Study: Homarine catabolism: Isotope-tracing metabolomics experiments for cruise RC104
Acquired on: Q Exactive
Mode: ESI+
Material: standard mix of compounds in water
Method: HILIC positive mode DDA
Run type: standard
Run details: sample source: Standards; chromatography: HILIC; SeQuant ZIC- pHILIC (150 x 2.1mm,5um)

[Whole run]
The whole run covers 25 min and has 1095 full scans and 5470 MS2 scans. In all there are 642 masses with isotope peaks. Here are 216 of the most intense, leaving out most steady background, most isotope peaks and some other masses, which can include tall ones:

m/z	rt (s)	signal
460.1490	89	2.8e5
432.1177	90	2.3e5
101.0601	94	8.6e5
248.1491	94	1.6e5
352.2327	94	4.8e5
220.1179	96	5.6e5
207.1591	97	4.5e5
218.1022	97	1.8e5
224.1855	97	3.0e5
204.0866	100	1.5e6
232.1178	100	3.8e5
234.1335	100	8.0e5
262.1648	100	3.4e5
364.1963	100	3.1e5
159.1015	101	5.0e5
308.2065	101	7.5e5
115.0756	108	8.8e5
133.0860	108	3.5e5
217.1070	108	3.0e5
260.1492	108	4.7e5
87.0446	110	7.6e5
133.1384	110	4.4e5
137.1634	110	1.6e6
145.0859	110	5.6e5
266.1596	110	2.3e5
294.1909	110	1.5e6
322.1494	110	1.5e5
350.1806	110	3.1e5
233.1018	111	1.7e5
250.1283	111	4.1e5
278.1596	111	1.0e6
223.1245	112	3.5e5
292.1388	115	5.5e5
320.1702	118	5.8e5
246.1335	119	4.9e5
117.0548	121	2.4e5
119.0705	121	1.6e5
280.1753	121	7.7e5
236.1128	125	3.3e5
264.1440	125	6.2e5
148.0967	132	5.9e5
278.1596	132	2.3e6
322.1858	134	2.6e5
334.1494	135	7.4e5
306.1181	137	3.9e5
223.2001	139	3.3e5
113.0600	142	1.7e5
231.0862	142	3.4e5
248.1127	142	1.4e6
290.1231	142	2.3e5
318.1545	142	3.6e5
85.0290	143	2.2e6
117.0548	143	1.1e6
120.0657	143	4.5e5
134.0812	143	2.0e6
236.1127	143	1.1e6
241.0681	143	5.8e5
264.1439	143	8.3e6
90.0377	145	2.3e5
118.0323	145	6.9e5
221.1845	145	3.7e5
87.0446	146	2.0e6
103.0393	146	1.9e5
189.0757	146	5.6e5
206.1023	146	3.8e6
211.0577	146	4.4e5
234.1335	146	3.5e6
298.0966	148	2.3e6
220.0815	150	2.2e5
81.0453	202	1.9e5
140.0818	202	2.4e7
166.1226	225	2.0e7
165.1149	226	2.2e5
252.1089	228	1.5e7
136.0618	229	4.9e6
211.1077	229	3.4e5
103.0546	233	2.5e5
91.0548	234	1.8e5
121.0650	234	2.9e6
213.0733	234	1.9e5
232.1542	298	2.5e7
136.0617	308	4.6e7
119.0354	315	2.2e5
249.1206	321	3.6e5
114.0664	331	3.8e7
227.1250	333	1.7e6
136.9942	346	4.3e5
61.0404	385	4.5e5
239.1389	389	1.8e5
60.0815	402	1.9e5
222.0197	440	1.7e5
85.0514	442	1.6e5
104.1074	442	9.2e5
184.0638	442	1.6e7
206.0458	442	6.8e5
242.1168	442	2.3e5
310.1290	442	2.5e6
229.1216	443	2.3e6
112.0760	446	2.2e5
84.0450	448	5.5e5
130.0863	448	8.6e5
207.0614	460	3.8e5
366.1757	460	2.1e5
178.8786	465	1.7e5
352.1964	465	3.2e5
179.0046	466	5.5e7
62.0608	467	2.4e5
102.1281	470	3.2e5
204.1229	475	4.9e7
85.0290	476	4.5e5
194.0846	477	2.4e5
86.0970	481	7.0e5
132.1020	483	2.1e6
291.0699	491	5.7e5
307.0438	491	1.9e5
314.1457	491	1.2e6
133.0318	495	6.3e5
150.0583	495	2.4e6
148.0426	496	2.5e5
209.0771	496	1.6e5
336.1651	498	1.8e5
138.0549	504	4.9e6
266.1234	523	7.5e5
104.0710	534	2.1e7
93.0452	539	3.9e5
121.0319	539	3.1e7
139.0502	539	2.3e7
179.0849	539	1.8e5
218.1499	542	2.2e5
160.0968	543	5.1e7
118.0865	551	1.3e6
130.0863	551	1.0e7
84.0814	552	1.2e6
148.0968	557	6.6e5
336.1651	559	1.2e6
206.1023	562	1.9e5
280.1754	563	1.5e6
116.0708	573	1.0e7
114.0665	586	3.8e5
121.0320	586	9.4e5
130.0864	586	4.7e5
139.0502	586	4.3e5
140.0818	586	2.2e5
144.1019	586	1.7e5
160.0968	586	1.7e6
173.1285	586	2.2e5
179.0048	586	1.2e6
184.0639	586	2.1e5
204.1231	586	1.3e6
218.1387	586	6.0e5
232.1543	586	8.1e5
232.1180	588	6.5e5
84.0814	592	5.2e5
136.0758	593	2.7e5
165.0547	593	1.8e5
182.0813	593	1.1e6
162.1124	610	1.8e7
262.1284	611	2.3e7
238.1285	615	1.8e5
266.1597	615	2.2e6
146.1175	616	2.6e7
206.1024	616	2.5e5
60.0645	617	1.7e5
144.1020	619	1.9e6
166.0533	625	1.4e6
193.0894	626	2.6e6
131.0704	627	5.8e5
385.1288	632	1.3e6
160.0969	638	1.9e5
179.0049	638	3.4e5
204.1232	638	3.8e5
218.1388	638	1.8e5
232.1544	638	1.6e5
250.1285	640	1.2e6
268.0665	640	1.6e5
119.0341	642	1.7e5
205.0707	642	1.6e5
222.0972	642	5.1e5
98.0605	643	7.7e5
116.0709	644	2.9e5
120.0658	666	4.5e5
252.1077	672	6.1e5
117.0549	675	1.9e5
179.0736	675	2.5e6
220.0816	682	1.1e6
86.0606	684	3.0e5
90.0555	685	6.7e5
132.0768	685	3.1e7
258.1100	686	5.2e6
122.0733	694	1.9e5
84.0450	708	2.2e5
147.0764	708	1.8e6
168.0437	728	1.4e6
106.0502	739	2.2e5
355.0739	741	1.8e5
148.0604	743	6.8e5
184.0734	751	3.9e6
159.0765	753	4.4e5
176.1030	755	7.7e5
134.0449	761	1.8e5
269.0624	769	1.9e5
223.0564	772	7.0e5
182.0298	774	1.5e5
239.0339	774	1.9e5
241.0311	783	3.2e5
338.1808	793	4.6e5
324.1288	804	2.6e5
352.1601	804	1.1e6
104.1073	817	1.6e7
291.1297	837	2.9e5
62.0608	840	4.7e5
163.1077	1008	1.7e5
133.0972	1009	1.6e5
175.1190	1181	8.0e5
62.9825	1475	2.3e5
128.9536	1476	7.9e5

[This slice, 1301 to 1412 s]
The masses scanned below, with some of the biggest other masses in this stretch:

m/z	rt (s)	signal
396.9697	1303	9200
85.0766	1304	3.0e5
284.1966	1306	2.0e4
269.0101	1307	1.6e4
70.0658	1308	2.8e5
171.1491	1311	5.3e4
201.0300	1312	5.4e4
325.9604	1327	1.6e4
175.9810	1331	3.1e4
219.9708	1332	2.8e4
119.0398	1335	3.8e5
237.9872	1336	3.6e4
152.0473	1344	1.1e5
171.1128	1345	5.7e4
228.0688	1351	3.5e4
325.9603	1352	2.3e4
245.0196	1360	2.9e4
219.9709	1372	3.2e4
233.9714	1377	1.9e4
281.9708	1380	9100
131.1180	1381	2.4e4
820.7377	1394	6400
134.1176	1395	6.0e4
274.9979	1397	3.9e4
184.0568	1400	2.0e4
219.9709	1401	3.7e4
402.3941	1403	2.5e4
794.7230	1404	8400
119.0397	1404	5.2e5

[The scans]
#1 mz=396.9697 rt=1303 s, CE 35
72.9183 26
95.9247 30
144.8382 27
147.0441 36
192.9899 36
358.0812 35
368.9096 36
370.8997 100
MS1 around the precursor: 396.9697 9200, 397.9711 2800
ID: Reads as inorganic or metal-containing ion. (p = 0.65)

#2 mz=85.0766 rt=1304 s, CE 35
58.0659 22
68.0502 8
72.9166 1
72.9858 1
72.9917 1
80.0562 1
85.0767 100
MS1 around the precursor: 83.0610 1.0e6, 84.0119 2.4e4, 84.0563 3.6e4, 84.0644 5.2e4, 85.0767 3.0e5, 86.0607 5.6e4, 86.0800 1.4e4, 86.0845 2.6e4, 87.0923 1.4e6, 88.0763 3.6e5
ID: C4H9N2+; most likely C4H8N2 as [M+H]+. No structure assigned. (p = 0.81).
Peaks: 58.0659 C3H8N+ (HCN lost) | 68.0502 C4H6N+ (NH3 lost) | 85.0767 precursor

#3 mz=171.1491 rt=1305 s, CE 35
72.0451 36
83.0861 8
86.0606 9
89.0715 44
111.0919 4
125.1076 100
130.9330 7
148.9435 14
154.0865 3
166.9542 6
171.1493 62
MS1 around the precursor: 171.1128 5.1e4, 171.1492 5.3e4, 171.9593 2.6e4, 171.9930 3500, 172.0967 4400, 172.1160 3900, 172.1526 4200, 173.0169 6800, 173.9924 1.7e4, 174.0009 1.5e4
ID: C9H19N2O+; most likely C9H18N2O as [M+H]+. No structure assigned. A better scan would help confirm this. (p = 0.90).
Peaks: 72.0451 C3H6NO+ (C6H13N lost) | 83.0861 C6H11+ (C3H8N2O lost) | 86.0606 C4H8NO+ (C5H11N lost) | 89.0715 C3H9N2O+ (C6H10 lost) | 111.0919 C6H11N2+ (C3H8O lost) | 125.1076 C7H13N2+ (C2H6O lost) | 171.1493 precursor
Chance of each structure for C9H18N2O [M+H]+: 3-Cyclohexyl-1,1-dimethylurea, CN(C)C(=O)NC1CCCCC1 0.14 | not listed 0.86

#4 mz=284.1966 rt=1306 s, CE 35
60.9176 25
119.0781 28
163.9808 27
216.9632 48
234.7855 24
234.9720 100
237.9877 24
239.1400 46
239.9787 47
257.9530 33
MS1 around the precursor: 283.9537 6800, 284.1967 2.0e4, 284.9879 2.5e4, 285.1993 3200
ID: Reads as inorganic or metal-containing ion. A better scan would help confirm this. (p = 0.78)

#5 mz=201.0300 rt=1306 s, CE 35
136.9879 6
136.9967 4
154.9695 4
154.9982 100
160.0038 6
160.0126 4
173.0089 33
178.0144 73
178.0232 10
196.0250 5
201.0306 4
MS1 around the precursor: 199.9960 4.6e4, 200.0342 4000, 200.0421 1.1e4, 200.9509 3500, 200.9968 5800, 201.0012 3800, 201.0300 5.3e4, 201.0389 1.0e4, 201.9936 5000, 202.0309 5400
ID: Likely magnesium adduct ion: MgC6H11NO3S+. (p = 0.65)

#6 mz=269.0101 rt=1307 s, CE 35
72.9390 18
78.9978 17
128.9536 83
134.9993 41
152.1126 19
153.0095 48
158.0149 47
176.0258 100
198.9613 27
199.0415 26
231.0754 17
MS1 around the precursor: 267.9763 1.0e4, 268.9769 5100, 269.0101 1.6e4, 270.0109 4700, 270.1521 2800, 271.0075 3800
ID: Reads as metal adduct ion. (p = 0.51)

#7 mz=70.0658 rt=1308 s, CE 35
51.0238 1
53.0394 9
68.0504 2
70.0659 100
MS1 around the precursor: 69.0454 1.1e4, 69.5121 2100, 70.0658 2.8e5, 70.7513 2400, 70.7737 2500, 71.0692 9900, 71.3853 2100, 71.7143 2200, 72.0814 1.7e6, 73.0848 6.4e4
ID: Tentative composition C4H8N+. (p = 0.63).
Peaks: 53.0394 C4H5+ (NH3 lost) | 70.0659 precursor

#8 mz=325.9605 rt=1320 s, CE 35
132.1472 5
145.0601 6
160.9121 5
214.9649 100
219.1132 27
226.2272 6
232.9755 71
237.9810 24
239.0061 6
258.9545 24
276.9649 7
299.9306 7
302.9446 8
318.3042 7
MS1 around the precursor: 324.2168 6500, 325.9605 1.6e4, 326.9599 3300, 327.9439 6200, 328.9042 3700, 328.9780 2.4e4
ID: Reads as inorganic or metal-containing ion. (p = 0.80)

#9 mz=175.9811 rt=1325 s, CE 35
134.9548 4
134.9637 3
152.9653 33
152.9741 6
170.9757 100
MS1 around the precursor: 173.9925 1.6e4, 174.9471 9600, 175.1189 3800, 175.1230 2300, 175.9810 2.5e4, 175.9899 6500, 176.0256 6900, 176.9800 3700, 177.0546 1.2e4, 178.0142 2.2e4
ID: Reads as inorganic or metal-containing ion. (p = 0.80)

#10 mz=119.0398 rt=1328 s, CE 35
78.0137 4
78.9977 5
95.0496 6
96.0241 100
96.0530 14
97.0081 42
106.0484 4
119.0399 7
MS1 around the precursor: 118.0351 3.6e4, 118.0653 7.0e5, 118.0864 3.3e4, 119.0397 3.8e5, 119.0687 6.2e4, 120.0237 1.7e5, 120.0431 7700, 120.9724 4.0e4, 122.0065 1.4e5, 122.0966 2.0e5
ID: Likely aluminium adduct ion: AlC2H8N2O2+. (p = 0.55)

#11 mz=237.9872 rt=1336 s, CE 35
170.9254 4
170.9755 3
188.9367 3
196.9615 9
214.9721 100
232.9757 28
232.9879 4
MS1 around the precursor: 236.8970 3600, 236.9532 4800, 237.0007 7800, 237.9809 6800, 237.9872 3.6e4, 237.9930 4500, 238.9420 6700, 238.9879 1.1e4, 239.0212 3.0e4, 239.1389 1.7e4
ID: Reads as inorganic or metal-containing ion. (p = 0.80)

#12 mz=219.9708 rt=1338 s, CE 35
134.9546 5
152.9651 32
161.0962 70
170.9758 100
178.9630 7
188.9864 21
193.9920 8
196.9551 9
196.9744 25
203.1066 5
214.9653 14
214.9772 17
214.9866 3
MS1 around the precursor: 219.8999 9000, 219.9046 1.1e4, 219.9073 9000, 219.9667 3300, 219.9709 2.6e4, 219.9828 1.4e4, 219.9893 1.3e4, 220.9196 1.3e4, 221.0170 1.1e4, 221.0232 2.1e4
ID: Reads as inorganic or metal-containing ion. (p = 0.80) The spectrum may be mixed.

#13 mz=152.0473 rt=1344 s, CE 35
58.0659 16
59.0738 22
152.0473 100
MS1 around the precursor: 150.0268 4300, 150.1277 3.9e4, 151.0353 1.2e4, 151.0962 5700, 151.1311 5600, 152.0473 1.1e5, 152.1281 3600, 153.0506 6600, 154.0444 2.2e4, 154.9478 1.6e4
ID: C6H11KNO+; most likely C6H11NO as [M+K]+. No structure assigned. Another ion of the same compound would help confirm this. (p = 0.74).
Peaks: 58.0659 C3H8N+ (C3H3KO lost) | 152.0473 precursor

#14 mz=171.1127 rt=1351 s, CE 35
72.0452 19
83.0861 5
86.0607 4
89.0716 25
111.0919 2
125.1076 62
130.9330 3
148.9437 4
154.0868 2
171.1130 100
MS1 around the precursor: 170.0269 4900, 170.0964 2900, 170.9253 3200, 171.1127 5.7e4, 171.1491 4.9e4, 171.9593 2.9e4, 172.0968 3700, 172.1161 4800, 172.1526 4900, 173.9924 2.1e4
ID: C8H15N2O2+; most likely C8H14N2O2 as [M+H]+. No structure assigned. (p = 0.83). Class: Carboxylic acids and derivatives.
Peaks: 72.0452 C3H6NO+ (C5H9NO lost) | 83.0861 C6H11+ (C2H4N2O2 lost) | 86.0607 C4H8NO+ (C4H7NO lost) | 89.0716 C3H9N2O+ (C5H6O lost) | 125.1076 C7H13N2+ (CH2O2 lost) | 171.1130 precursor

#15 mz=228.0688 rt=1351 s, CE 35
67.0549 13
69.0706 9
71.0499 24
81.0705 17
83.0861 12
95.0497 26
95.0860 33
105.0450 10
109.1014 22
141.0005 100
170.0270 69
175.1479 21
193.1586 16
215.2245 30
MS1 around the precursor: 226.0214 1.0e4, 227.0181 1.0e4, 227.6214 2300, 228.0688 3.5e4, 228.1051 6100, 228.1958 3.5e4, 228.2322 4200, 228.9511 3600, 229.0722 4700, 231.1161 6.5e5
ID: C10H14NO3S+; most likely C10H13NO3S as [M+H]+. No structure assigned. (p = 0.89) Class: Benzene and substituted derivatives. The spectrum may be mixed.
Peaks: 67.0549 C5H7+ | 69.0706 C5H9+ | 71.0499 C4H7O+ | 81.0705 C6H9+ | 83.0861 C6H11+ | 95.0497 C6H7O+ | 95.0860 C7H11+ | 109.1014 C8H13+ | 141.0005 C6H5O2S+ (C4H9NO lost) | 170.0270 C7H8NO2S+ (C3H6O lost)
Chance of each structure for C10H13NO3S [M+H]+: N-(3-oxobutyl)benzenesulfonamide, CC(=O)CCNS(=O)(=O)c1ccccc1 0.16 | not listed 0.84

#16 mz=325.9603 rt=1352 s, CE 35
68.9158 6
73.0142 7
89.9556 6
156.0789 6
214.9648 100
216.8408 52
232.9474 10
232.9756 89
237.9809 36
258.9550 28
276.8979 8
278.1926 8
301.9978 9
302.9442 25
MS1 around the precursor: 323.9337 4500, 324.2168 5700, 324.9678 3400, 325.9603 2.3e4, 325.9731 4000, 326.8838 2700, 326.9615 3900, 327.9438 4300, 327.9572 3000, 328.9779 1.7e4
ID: Reads as inorganic or metal-containing ion. (p = 0.80)

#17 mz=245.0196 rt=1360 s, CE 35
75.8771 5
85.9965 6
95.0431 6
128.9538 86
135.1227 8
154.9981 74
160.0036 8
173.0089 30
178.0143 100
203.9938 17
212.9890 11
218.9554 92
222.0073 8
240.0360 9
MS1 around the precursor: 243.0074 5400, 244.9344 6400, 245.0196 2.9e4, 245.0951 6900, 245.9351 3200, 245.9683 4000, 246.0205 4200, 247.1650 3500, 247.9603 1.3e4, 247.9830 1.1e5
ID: Unknown.

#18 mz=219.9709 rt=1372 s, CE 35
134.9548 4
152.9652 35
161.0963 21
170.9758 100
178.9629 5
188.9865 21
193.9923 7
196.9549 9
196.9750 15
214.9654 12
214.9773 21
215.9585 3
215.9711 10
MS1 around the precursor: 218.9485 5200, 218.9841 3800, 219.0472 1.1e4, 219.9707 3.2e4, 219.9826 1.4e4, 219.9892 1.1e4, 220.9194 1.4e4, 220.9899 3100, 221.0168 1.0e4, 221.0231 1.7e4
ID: Reads as inorganic or metal-containing ion. (p = 0.80)

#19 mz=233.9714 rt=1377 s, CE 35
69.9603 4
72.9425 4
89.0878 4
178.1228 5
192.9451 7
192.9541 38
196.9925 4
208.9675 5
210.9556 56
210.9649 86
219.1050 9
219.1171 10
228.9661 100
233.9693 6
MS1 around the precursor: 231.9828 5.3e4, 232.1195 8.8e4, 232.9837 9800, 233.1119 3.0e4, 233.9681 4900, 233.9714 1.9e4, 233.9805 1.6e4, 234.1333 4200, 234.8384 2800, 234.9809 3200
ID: Reads as inorganic or metal-containing ion. (p = 0.65) The spectrum may be mixed.

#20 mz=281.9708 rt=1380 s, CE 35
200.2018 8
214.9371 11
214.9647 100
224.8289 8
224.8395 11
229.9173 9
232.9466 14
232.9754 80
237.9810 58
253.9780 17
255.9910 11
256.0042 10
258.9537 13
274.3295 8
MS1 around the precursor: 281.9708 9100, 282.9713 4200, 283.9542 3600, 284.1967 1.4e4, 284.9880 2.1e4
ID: Reads as inorganic or metal-containing ion. (p = 0.80)

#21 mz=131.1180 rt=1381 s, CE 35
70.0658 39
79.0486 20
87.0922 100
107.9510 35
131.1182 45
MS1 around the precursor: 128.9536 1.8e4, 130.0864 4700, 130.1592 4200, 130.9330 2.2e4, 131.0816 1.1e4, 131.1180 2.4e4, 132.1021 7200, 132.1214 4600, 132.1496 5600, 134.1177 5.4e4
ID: The ion is C6H15N2O+. (p = 0.98).
Peaks: 70.0658 C4H8N+ (C2H7NO lost) | 87.0922 C4H11N2+ (C2H4O lost) | 131.1182 precursor

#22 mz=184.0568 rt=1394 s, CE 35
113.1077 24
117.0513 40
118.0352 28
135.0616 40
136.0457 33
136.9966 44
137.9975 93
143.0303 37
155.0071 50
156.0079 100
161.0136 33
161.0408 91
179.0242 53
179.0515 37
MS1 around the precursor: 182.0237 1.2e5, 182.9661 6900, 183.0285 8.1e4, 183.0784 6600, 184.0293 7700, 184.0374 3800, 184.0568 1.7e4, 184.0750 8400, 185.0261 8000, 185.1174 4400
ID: Unassigned. The spectrum may be mixed.

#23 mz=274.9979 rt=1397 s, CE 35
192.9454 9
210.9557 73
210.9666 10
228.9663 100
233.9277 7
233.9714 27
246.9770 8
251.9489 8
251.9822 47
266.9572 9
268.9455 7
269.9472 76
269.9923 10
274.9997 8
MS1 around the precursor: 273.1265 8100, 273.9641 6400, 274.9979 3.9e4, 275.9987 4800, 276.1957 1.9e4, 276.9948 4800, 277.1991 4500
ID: Reads as inorganic or metal-containing ion. (p = 0.80)

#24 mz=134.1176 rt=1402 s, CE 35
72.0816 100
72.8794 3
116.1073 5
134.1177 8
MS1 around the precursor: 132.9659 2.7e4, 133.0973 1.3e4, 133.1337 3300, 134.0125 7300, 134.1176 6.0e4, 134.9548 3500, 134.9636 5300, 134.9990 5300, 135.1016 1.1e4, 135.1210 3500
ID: C6H16NO2+; most likely C6H15NO2 as [M+H]+. No structure assigned. (p = 0.91).
Peaks: 72.0816 C4H10N+ (C2H6O2 lost) | 116.1073 C6H14NO+ (H2O lost) | 134.1177 precursor

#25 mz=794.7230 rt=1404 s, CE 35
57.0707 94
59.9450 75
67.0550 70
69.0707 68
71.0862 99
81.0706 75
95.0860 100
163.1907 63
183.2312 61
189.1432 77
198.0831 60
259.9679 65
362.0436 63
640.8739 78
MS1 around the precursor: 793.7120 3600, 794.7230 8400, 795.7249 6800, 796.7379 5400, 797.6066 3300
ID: Tentative composition C49H96NO6+.

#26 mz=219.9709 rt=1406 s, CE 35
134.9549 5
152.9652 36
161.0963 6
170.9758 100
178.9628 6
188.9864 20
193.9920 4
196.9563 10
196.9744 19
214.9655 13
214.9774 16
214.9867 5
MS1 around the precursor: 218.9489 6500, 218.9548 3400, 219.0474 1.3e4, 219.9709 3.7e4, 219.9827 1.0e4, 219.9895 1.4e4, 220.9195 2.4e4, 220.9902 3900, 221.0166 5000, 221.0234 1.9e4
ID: Reads as inorganic or metal-containing ion. (p = 0.80)

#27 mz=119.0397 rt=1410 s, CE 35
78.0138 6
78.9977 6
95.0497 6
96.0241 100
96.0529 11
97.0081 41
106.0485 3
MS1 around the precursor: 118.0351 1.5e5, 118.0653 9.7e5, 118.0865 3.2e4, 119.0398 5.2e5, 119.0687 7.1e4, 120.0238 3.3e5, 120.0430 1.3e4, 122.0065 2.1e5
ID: Likely aluminium adduct ion: AlC2H8N2O2+. (p = 0.55)

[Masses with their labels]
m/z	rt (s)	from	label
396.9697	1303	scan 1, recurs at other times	probably an inorganic or metal-containing ion (perhaps background, or a peak's tail)
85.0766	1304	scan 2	probably C4H8N2 [M+H]+
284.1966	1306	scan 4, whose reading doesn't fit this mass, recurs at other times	unassigned (perhaps background, or a peak's tail)
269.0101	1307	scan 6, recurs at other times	probably a metal adduct ion (perhaps background, or a peak's tail)
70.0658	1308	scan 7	tentatively C4H8N+
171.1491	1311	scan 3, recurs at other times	probably C9H18N2O [M+H]+ (perhaps background, or a peak's tail)
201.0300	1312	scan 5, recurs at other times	probably a magnesium adduct ion (perhaps background, or a peak's tail)
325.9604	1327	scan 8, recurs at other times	probably an inorganic or metal-containing ion (perhaps background, or a peak's tail)
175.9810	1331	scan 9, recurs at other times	probably an inorganic or metal-containing ion (perhaps background, or a peak's tail)
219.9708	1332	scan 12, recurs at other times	probably an inorganic or metal-containing ion (perhaps background, or a peak's tail)
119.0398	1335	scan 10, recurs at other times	probably an aluminium adduct ion (perhaps background, or a peak's tail)
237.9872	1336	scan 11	probably an inorganic or metal-containing ion
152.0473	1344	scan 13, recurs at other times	probably C6H11NO [M+K]+ (perhaps background, or a peak's tail)
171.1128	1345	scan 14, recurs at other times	probably C8H14N2O2 [M+H]+ (perhaps background, or a peak's tail)
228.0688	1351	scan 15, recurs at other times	probably C10H13NO3S [M+H]+ (the spectrum may be mixed) (perhaps background, or a peak's tail)
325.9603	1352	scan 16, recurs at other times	probably an inorganic or metal-containing ion (perhaps background, or a peak's tail)
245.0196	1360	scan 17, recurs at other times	unassigned (perhaps background, or a peak's tail)
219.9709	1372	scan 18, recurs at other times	probably an inorganic or metal-containing ion (perhaps background, or a peak's tail)
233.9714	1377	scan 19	probably an inorganic or metal-containing ion
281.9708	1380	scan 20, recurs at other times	probably an inorganic or metal-containing ion (perhaps background, or a peak's tail)
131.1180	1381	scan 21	C6H15N2O+
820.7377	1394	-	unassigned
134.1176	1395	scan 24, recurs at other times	probably C6H15NO2 [M+H]+ (perhaps background, or a peak's tail)
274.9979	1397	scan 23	probably an inorganic or metal-containing ion
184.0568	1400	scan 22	unassigned
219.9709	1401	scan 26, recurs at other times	probably an inorganic or metal-containing ion (perhaps background, or a peak's tail)
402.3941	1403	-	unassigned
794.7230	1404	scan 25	tentatively C49H96NO6+
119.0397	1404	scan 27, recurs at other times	probably an aluminium adduct ion (perhaps background, or a peak's tail)